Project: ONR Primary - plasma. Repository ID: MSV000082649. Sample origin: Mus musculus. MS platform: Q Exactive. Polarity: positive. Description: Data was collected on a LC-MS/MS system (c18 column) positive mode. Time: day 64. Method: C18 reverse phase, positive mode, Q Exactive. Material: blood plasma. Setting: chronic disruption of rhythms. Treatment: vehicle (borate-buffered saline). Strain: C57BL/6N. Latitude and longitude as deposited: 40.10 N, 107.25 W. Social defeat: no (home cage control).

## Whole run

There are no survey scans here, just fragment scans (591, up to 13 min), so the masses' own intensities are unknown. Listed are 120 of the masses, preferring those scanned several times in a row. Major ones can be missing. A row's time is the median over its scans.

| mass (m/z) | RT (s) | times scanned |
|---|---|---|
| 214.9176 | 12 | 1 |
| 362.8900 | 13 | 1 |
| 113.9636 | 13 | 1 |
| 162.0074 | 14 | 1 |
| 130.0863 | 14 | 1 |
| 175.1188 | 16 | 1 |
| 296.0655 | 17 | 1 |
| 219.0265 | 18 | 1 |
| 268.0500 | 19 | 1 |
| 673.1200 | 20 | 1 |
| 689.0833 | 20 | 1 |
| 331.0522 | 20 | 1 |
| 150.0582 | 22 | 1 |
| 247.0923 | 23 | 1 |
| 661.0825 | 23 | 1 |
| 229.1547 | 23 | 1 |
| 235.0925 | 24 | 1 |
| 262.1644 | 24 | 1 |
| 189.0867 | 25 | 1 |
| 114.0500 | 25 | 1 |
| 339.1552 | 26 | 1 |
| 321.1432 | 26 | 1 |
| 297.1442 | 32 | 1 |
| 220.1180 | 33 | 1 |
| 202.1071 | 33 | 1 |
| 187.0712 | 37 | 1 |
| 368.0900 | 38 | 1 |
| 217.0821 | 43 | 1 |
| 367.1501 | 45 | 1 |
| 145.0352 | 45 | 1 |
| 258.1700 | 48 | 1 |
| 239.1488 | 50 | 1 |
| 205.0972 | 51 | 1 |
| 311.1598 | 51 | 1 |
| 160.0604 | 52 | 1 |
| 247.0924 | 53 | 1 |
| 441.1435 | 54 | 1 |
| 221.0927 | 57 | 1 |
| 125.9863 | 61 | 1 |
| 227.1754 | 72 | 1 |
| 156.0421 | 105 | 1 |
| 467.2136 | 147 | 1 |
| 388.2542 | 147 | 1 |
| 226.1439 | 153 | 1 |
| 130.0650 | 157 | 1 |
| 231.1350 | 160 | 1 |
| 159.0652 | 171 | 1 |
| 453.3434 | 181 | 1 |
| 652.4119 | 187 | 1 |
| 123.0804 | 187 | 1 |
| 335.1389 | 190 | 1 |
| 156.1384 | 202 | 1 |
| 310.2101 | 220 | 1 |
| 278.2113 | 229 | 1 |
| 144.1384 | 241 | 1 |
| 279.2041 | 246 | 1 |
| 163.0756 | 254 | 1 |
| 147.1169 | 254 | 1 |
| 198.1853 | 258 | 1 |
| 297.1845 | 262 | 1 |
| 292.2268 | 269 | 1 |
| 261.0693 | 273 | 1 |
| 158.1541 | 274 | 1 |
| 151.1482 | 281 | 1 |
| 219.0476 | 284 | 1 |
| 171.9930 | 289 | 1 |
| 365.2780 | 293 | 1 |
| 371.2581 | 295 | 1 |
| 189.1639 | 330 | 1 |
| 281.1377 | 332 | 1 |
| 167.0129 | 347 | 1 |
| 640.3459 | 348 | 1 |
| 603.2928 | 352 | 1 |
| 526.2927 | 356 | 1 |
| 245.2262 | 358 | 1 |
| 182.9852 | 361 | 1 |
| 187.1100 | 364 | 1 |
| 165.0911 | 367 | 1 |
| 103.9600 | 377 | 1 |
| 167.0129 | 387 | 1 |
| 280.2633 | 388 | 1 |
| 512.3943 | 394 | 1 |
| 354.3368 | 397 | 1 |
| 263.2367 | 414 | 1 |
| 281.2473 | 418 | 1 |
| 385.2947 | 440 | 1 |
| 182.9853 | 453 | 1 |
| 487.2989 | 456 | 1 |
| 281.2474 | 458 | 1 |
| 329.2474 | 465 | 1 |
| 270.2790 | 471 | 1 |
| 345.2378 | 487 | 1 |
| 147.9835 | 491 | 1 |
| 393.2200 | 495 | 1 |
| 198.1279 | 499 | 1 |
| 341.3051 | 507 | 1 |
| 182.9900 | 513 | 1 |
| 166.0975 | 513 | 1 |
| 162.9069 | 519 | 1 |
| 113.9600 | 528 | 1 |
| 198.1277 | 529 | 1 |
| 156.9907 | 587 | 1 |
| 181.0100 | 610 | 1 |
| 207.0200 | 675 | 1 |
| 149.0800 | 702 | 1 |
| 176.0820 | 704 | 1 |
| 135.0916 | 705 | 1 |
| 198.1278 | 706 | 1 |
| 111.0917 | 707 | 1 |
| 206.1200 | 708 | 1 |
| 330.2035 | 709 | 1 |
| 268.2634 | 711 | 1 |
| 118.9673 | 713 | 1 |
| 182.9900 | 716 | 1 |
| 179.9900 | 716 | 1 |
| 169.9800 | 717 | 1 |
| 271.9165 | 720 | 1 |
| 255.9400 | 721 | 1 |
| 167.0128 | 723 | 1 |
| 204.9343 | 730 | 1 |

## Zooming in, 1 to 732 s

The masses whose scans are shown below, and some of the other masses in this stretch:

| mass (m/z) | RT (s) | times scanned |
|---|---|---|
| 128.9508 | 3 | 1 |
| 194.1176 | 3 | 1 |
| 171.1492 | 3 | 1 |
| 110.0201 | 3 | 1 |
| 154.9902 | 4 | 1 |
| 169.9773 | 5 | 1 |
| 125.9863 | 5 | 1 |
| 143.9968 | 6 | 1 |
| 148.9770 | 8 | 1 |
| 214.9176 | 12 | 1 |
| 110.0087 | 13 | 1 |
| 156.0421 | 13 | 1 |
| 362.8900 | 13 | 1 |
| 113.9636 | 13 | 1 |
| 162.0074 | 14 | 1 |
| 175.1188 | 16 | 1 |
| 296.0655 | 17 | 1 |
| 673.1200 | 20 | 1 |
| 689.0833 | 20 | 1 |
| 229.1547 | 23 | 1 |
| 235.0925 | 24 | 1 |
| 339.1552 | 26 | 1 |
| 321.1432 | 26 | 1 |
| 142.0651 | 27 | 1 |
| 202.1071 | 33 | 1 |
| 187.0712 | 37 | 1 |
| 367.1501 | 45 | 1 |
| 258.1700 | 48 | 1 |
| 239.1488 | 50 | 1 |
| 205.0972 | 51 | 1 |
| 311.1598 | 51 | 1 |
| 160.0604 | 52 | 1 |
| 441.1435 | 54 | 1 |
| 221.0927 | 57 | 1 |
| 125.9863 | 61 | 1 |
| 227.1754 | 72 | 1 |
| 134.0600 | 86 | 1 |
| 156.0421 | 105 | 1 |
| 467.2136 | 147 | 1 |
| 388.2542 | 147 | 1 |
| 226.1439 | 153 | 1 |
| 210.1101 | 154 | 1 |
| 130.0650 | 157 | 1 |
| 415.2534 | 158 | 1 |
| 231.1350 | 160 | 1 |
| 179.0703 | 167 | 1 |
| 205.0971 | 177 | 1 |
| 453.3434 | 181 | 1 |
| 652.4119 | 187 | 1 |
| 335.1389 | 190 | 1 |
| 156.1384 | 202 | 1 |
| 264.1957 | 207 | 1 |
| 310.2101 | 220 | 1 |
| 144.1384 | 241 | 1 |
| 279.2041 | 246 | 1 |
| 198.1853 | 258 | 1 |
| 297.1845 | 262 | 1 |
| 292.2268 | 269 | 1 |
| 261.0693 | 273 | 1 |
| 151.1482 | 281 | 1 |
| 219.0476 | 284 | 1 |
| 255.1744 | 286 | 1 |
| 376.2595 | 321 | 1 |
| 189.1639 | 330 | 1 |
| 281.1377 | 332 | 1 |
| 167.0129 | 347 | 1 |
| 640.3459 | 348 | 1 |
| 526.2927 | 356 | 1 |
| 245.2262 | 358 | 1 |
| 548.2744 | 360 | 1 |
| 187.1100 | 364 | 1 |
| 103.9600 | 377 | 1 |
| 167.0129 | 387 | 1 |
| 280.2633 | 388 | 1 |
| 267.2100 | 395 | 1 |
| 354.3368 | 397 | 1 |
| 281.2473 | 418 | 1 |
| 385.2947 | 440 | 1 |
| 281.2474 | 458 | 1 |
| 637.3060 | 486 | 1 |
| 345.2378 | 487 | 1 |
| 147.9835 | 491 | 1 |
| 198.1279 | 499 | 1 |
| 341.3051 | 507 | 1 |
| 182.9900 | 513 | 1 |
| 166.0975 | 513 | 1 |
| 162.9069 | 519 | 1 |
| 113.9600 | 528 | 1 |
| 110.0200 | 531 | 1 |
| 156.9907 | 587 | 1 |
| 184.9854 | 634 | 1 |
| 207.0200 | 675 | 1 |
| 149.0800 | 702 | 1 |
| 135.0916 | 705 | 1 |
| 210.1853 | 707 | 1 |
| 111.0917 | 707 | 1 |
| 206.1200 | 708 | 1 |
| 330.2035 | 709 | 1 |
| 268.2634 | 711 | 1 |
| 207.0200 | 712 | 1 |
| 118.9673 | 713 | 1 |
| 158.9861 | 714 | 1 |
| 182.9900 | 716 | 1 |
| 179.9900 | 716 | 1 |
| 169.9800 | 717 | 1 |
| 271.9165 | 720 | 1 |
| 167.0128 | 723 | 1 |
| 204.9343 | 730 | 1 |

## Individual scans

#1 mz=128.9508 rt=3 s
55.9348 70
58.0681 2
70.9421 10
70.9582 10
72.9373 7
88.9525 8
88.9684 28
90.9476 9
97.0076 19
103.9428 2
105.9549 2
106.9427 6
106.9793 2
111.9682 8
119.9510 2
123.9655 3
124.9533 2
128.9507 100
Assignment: Likely inorganic or metal-containing ion. Confidence 0.80.

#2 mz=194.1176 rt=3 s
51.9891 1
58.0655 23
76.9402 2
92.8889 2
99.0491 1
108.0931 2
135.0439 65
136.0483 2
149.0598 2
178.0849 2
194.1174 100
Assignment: Best ion formula, uncertain: C11H16NO2+. Confidence 0.66.
Ranked candidates for C11H16NO2 [M]+:
(3-carboxyphenyl)methyl-trimethylazanium, C[N+](C)(C)Cc1cccc(C(=O)O)c1 (0.28)
(4-carboxyphenyl)methyl-trimethylazanium, C[N+](C)(C)Cc1ccc(C(=O)O)cc1 (0.05)
other (0.67)
Peaks:
58.0655 C3H8N+
135.0439 C8H7O2+ loss of C3H9N
194.1174 precursor

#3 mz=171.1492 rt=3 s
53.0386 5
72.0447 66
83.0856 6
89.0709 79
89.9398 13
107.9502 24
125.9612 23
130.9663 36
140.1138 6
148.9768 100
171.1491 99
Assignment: Best ion formula, uncertain: C9H19N2O+.

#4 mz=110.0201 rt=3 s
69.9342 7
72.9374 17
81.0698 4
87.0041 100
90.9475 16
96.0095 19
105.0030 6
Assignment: Likely inorganic or metal-containing ion. Confidence 0.92.

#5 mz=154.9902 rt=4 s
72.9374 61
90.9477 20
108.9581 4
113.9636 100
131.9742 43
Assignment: Likely inorganic or metal-containing ion. Confidence 0.80.

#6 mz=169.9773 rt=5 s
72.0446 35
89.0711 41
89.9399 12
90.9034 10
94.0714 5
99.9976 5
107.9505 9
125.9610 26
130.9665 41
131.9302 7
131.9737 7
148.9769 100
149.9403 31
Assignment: Likely inorganic or metal-containing ion. Confidence 0.80.

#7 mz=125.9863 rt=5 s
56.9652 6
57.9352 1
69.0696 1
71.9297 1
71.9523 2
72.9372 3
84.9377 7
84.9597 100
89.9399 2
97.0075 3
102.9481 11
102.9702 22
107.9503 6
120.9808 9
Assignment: Likely inorganic or metal-containing ion. Confidence 0.80.

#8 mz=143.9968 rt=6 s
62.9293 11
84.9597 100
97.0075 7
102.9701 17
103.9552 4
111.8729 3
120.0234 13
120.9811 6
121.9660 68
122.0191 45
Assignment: Likely inorganic or metal-containing ion. This scan alone may not settle the call. Confidence 0.78.

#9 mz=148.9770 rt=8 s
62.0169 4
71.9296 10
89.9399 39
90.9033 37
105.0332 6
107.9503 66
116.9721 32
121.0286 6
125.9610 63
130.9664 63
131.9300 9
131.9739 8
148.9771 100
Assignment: Likely inorganic or metal-containing ion. Confidence 0.80.

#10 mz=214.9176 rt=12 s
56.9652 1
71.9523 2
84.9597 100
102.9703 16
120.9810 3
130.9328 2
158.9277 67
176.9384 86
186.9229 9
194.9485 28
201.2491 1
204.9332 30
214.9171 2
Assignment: Likely inorganic or metal-containing ion. Confidence 0.80.

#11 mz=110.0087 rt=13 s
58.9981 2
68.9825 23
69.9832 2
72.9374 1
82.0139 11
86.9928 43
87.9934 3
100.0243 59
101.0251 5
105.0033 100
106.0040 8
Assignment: Likely magnesium adduct ion: MgC3H4NO2+. Confidence 0.96.

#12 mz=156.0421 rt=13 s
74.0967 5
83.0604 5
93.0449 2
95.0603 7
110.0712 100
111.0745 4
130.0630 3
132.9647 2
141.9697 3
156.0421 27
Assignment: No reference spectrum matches. Formula: undetermined.

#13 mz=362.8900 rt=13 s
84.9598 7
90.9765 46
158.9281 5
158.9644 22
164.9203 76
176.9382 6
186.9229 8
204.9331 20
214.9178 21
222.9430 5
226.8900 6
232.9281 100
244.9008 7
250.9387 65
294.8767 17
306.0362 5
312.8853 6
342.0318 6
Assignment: Likely inorganic or metal-containing ion. Confidence 0.80.

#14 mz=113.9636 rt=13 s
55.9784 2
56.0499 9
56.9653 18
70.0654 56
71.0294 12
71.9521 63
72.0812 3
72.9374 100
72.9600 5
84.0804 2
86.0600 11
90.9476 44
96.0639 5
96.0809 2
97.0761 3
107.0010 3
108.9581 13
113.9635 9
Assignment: Likely iron adduct ion: FeC2H4NO+. Confidence 0.97.

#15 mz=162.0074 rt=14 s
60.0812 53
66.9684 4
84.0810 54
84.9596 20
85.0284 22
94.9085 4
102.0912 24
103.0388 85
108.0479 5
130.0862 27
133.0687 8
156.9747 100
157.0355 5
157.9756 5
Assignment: Likely inorganic or metal-containing ion. This scan alone may not settle the call. Confidence 0.78.

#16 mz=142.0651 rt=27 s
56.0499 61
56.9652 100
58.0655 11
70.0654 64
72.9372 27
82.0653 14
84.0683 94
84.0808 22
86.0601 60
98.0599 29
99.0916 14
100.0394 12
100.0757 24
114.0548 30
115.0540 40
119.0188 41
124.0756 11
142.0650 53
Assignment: Best ion formula, uncertain: C10H8N+. This spectrum alone may not be enough to confirm it. Some main peaks are unassigned, so the spectrum may be mixed.

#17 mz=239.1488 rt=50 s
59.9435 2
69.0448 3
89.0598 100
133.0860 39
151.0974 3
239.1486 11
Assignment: [M+H]+ of C10H22O6; best candidate, uncertain: pentaethylene glycol, OCCOCCOCCOCCOCCO. Confidence 0.67. Likely class: Organooxygen compounds.
Ranked candidates for C10H22O6 [M+H]+:
pentaethylene glycol, OCCOCCOCCOCCOCCO (0.67)
other (0.33)
Peaks:
89.0598 C4H9O2+
133.0860 C6H13O3+
239.1486 precursor

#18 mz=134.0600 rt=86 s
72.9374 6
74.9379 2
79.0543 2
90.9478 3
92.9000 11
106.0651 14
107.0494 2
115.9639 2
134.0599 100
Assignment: Ion formula C8H8NO+; adduct and structure open.

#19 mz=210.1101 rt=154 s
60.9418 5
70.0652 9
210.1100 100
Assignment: Best ion formula, uncertain: C9H17NNaO3+. Another ion of the same compound would help confirm this. Confidence 0.75.
Peaks:
70.0652 C4H8N+
210.1100 precursor

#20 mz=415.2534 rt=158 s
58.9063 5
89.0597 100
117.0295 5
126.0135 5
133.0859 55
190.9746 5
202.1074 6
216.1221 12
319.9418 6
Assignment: Likely Nonaethylene glycol, OCCOCCOCCOCCOCCOCCOCCOCCOCCO (C18H38O10, [M+H]+). Confidence 0.71.
Ranked candidates for C18H38O10 [M+H]+:
Nonaethylene glycol, OCCOCCOCCOCCOCCOCCOCCOCCOCCO (0.71)
other (0.29)
Peaks:
89.0597 C4H9O2+ (*CCOCCO)
133.0859 C6H13O3+ (*CCOCCOCCO)

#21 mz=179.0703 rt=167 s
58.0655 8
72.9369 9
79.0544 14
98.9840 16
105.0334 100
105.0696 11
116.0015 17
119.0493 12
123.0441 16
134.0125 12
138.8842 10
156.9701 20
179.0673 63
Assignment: Best ion formula, uncertain: C10H11O3+. Confidence 0.73.
Ranked candidates for C10H10O3 [M+H]+:
Ethyl benzoylformate, CCOC(=O)C(=O)c1ccccc1 (0.13)
O=C(OCC=CO)c1ccccc1 (in silico) (0.11)
oxiran-2-ylmethyl benzoate, O=C(OCC1CO1)c1ccccc1 (0.05)
other (0.71)
Peaks:
79.0544 C6H7+
105.0334 C7H5O+ loss of C3H6O2
105.0696 C8H9+ loss of C2H2O3
119.0493 C8H7O+ loss of C2H4O2
123.0441 C7H7O2+ loss of C3H4O

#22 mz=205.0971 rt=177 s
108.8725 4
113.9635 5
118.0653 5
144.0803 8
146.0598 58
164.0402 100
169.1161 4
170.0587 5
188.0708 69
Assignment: Ion formula C11H13N2O2+; adduct and structure open. Confidence 1.00.
Peaks:
118.0653 C8H8N+ loss of C3H5NO2
144.0803 C10H10N+ loss of CH3NO2
146.0598 C9H8NO+ loss of C2H5NO
188.0708 C11H10NO2+ loss of NH3

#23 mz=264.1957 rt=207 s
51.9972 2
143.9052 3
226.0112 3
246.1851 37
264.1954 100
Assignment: Likely formula C16H25NO2 ([M+H]+, ion C16H26NO2+). Confidence 0.72.
Ranked candidates for C16H25NO2 [M+H]+:
Fawcettimine, CC1CC2CC(=O)C3CCCN4CCCC23C4(O)C1 (0.37)
Lycodoline, CC1CC2CC(=O)C3CCCN4CCCC2(O)C34C1 (0.14)
Annofoline, CC1CC23C4CCCN2CCCC3C(CC4O)C1=O (0.06)
other (0.43)
Peaks:
246.1851 C16H24NO+ loss of H2O
264.1954 precursor

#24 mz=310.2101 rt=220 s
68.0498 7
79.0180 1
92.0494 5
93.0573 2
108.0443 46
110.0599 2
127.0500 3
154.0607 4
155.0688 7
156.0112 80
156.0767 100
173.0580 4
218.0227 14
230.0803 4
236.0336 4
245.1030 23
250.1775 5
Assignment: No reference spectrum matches. Formula: undetermined. Small ions: 108.0443 C6H6NO+, 68.0498 C4H6N+.

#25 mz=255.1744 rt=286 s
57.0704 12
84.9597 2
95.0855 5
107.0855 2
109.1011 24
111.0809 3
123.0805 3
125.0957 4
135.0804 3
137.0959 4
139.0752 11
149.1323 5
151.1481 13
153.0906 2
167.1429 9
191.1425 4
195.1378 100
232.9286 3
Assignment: Best ion formula, uncertain: C18H23O+. This scan alone may not settle the call. Some main peaks are unassigned, so the spectrum may be mixed.

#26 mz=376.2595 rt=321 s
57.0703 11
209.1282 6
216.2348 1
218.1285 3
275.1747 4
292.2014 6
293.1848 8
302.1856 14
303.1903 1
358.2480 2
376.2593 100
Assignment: Likely CC(C)(C)C(=O)Nc1cc(NC(=O)C(C)(C)C)cc(NC(=O)C(C)(C)C)c1 (C21H33N3O3, [M+H]+). Confidence 0.76. Likely class: Benzene and substituted derivatives.
Ranked candidates for C21H33N3O3 [M+H]+:
CC(C)(C)C(=O)Nc1cc(NC(=O)C(C)(C)C)cc(NC(=O)C(C)(C)C)c1 (0.76)
other (0.24)
Peaks:
57.0703 C4H9+ (*C(C)(C)C)
209.1282 C11H17N2O2+
218.1285 C12H16N3O+
275.1747 C16H23N2O2+ (*c1cc(NC(=O)C(C)(C)C)cc(NC(=O)C(C)(C)C)c1)
292.2014 C16H26N3O2+ (*Nc1cc(NC(=O)C(C)(C)C)cc(NC(=O)C(C)(C)C)c1)
293.1848 C16H25N2O3+ loss of C5H9N
302.1856 C17H24N3O2+ loss of C4H10O
358.2480 C21H32N3O2+ loss of H2O
376.2593 precursor

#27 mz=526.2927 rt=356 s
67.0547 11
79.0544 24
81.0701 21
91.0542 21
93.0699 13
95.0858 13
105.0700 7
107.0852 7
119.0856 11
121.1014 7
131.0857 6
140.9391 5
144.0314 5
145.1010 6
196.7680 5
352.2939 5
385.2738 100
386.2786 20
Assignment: [M+H]+ of LPE 22:6, C27H44NO7P (rule-based lipid annotation).
Peaks:
67.0547 C5H7+
79.0544 C6H7+
81.0701 C6H9+
91.0542 C7H7+
93.0699 C7H9+
95.0858 C7H11+
105.0700 C8H9+
107.0852 C8H11+
119.0856 C9H11+
121.1014 C9H13+
131.0857 C10H11+
145.1010 C11H13+
385.2738 C25H37O3+

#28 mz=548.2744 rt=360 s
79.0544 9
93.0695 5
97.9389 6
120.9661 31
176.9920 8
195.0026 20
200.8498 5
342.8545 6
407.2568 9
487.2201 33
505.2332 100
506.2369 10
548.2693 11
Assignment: Comes out with scan 27, and the two masses fit one molecule, C27H44NO7P, as [M+H]+ there and [M+Na]+ here. Likely the lipid LPE 22:6 (C27H44NO7P, [M+Na]+). Confidence 0.76.
Peaks:
79.0544 C6H7+
93.0695 C7H9+
176.9920 C3H7NaO5P+
195.0026 C3H9NaO6P+
487.2201 C25H37NaO6P+ loss of C2H7NO
505.2332 C25H39NaO7P+ loss of C2H5N
548.2693 precursor

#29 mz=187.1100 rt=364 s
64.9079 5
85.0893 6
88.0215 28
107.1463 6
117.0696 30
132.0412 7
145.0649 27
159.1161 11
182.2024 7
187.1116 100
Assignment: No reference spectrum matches. Formula: undetermined. Losses from the precursor: CO to 159.1161. Small ions: 117.0696 C9H9+.

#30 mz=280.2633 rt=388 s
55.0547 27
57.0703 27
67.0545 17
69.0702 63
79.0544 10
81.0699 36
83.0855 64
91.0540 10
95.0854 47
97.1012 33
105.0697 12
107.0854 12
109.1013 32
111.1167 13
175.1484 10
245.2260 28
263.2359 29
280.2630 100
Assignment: Ion formula C18H34NO+; adduct and structure open. Confidence 1.00. Likely class: Fatty Acyls.
Peaks:
55.0547 C4H7+
57.0703 C4H9+
67.0545 C5H7+
69.0702 C5H9+
79.0544 C6H7+
81.0699 C6H9+
83.0855 C6H11+
91.0540 C7H7+
95.0854 C7H11+
97.1012 C7H13+
105.0697 C8H9+
107.0854 C8H11+
109.1013 C8H13+
111.1167 C8H15+
245.2260 C18H29+ loss of H2O + NH3
263.2359 C18H31O+ loss of NH3
280.2630 precursor

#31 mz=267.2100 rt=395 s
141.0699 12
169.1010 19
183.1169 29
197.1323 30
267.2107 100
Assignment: Best ion formula, uncertain: C20H27+. Another ion of the same compound would help confirm this. Confidence 0.65.
Peaks:
141.0699 C11H9+
169.1010 C13H13+ loss of C7H14
183.1169 C14H15+ loss of C6H12
197.1323 C15H17+ loss of C5H10
267.2107 precursor

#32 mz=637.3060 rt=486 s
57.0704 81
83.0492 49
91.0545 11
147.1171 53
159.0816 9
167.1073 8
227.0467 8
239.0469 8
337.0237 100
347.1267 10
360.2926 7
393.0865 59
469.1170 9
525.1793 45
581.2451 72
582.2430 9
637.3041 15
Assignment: [M+H]+ of C33H50O8P2; best candidate, uncertain: CC(C)(C)c1ccc(OP2(=O)OCC3(CO2)COP(=O)(Oc2ccc(C(C)(C)C)cc2C(C)(C)C)OC3)c(C(C)(C)C)c1. Confidence 0.64.
Ranked candidates for C33H50O8P2 [M+H]+:
CC(C)(C)c1ccc(OP2(=O)OCC3(CO2)COP(=O)(Oc2ccc(C(C)(C)C)cc2C(C)(C)C)OC3)c(C(C)(C)C)c1 (0.64)
other (0.36)
Peaks:
57.0704 C4H9+
83.0492 C5H7O+
91.0545 C7H7+
147.1171 C11H15+
167.1073 C10H15O2+
227.0467 C10H12O4P+
239.0469 C11H12O4P+
337.0237 C11H15O8P2+
347.1267 C22H19O4+
393.0865 C15H23O8P2+
469.1170 C21H27O8P2+
525.1793 C25H35O8P2+
637.3041 precursor

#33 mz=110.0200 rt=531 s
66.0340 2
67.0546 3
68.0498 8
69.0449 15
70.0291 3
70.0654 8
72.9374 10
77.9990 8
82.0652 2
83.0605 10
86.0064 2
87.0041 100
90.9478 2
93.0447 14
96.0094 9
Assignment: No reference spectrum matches. Formula: undetermined.

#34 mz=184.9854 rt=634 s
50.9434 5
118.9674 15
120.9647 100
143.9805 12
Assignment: Likely inorganic or metal-containing ion. Confidence 0.80.

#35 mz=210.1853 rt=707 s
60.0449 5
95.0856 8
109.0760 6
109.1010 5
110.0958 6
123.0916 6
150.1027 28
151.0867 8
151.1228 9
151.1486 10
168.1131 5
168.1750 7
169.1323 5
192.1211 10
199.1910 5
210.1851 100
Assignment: Best ion formula, uncertain: C13H24NO+. This spectrum alone may not be enough to confirm it.

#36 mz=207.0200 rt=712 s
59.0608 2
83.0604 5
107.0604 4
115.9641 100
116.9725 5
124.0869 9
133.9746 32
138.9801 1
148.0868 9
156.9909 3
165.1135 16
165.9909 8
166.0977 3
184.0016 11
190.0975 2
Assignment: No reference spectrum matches. Formula: undetermined.

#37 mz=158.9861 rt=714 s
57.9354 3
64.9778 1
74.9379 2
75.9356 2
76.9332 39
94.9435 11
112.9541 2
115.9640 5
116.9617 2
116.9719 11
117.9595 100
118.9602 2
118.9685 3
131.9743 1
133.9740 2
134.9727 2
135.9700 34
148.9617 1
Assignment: Likely inorganic or metal-containing ion. Confidence 0.80.

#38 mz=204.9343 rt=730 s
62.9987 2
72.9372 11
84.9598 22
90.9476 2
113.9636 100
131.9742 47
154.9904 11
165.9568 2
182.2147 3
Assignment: Likely inorganic or metal-containing ion. Confidence 0.80.

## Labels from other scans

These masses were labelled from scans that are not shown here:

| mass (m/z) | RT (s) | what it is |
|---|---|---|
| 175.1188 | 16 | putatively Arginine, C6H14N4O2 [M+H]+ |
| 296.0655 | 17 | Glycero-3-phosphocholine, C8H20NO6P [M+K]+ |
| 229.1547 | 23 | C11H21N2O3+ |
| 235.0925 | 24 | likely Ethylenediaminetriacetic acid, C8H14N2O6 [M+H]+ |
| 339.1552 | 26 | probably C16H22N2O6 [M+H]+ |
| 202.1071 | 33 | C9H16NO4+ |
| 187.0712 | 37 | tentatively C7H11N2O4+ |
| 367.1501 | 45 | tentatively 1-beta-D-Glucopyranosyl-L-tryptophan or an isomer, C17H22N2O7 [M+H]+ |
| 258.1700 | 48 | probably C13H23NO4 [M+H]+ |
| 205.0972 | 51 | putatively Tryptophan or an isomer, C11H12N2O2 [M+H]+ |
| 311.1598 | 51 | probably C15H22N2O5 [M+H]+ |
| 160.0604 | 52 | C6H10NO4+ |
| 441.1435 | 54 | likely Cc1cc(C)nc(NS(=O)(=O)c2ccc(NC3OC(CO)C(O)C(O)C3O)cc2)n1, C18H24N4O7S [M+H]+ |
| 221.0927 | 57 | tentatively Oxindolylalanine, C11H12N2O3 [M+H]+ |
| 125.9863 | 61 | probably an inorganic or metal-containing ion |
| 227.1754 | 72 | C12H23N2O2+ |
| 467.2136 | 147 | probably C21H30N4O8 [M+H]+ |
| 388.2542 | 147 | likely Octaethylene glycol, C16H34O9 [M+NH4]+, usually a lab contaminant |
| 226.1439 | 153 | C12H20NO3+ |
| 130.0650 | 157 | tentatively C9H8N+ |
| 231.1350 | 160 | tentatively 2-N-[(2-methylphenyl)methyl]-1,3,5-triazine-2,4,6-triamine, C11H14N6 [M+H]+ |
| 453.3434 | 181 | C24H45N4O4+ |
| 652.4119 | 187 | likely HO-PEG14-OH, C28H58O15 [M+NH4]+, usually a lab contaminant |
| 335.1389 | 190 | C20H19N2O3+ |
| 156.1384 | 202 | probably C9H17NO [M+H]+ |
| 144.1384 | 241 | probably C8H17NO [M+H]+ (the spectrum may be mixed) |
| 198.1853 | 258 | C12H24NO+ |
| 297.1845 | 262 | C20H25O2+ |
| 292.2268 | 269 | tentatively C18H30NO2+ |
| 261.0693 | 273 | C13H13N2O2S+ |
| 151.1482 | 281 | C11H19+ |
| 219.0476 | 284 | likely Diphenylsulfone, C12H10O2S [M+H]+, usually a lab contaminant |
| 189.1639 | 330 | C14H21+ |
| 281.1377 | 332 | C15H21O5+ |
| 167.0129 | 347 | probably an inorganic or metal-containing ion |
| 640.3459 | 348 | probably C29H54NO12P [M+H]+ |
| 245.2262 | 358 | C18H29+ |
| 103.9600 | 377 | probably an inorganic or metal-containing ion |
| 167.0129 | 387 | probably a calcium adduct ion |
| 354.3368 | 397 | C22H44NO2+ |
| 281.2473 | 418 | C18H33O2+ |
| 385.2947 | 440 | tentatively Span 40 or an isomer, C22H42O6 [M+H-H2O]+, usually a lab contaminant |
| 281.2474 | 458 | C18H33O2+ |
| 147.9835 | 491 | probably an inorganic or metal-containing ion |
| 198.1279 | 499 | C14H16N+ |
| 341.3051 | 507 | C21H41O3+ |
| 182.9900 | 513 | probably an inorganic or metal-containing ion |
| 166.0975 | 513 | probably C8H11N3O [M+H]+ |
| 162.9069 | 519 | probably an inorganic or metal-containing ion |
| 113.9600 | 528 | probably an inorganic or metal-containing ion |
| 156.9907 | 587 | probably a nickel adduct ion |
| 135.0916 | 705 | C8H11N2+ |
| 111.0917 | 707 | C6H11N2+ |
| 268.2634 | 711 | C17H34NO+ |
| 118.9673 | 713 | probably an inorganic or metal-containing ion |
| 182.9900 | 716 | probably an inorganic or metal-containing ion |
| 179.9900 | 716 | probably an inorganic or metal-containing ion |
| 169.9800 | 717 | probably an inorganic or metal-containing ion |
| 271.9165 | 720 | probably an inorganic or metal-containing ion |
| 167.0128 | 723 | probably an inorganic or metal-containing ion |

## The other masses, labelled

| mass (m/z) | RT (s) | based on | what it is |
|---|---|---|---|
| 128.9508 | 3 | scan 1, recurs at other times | probably an inorganic or metal-containing ion (perhaps background, or a peak's tail) |
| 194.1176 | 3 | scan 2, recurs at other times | tentatively C11H16NO2+ (perhaps background, or a peak's tail) |
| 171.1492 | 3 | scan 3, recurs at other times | tentatively C9H19N2O+ (perhaps background, or a peak's tail) |
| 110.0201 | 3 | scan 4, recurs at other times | probably an inorganic or metal-containing ion (perhaps background, or a peak's tail) |
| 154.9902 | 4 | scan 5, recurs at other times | probably an inorganic or metal-containing ion (perhaps background, or a peak's tail) |
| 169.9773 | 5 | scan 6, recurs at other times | probably an inorganic or metal-containing ion (perhaps background, or a peak's tail) |
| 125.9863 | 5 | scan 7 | probably an inorganic or metal-containing ion |
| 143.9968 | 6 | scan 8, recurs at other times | probably an inorganic or metal-containing ion (perhaps background, or a peak's tail) |
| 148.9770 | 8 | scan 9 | probably an inorganic or metal-containing ion |
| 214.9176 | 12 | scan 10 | probably an inorganic or metal-containing ion |
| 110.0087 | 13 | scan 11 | probably a magnesium adduct ion |
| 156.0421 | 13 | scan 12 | unknown |
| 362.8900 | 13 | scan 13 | probably an inorganic or metal-containing ion |
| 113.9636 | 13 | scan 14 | probably an iron adduct ion |
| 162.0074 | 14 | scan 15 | probably an inorganic or metal-containing ion |
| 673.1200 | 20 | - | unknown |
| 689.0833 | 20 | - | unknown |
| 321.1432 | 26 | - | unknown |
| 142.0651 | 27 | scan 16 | tentatively C10H8N+ (the spectrum may be mixed) |
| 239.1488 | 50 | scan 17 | tentatively pentaethylene glycol, C10H22O6 [M+H]+, usually a lab contaminant |
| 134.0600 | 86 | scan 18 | probably C8H8NO+ |
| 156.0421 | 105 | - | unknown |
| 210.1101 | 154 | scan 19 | tentatively C9H17NNaO3+ |
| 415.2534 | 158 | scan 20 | likely Nonaethylene glycol, C18H38O10 [M+H]+, usually a lab contaminant |
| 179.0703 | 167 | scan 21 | tentatively C10H11O3+ |
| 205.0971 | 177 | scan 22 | C11H13N2O2+ |
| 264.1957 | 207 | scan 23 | probably C16H25NO2 [M+H]+ |
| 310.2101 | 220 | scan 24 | unknown |
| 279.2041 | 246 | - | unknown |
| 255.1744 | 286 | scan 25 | tentatively C18H23O+ (the spectrum may be mixed) |
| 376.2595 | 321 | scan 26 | likely CC(C)(C)C(=O)Nc1cc(NC(=O)C(C)(C)C)cc(NC(=O)C(C)(C)C)c1, C21H33N3O3 [M+H]+, usually a lab contaminant |
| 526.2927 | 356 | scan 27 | LPE 22:6, C27H44NO7P [M+H]+ |
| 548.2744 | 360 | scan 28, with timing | probably [M+Na]+ of the molecule that gives 526.2927 (LPE 22:6) |
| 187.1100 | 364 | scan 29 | unknown |
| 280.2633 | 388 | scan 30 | C18H34NO+ |
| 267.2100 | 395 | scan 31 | tentatively C20H27+ |
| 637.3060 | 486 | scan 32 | tentatively CC(C)(C)c1ccc(OP2(=O)OCC3(CO2)COP(=O)(Oc2ccc(C(C)(C)C)cc2C(C)(C)C)OC3)c(C(C)(C)C)c1, C33H50O8P2 [M+H]+, usually a lab contaminant |
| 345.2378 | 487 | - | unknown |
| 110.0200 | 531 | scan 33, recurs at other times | unknown (perhaps background, or a peak's tail) |
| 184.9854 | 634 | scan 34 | probably an inorganic or metal-containing ion |
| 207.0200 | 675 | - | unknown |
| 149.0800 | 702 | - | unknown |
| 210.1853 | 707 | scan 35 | tentatively C13H24NO+ |
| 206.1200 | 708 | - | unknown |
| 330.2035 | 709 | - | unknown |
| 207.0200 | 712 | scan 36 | unknown |
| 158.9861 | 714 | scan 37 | probably an inorganic or metal-containing ion |
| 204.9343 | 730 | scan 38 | probably an inorganic or metal-containing ion |

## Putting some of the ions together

- At 356 s, 2 masses probably come from one molecule, LPE 22:6 (C27H44NO7P): 526.2927 [M+H]+ and 548.2744 [M+Na]+.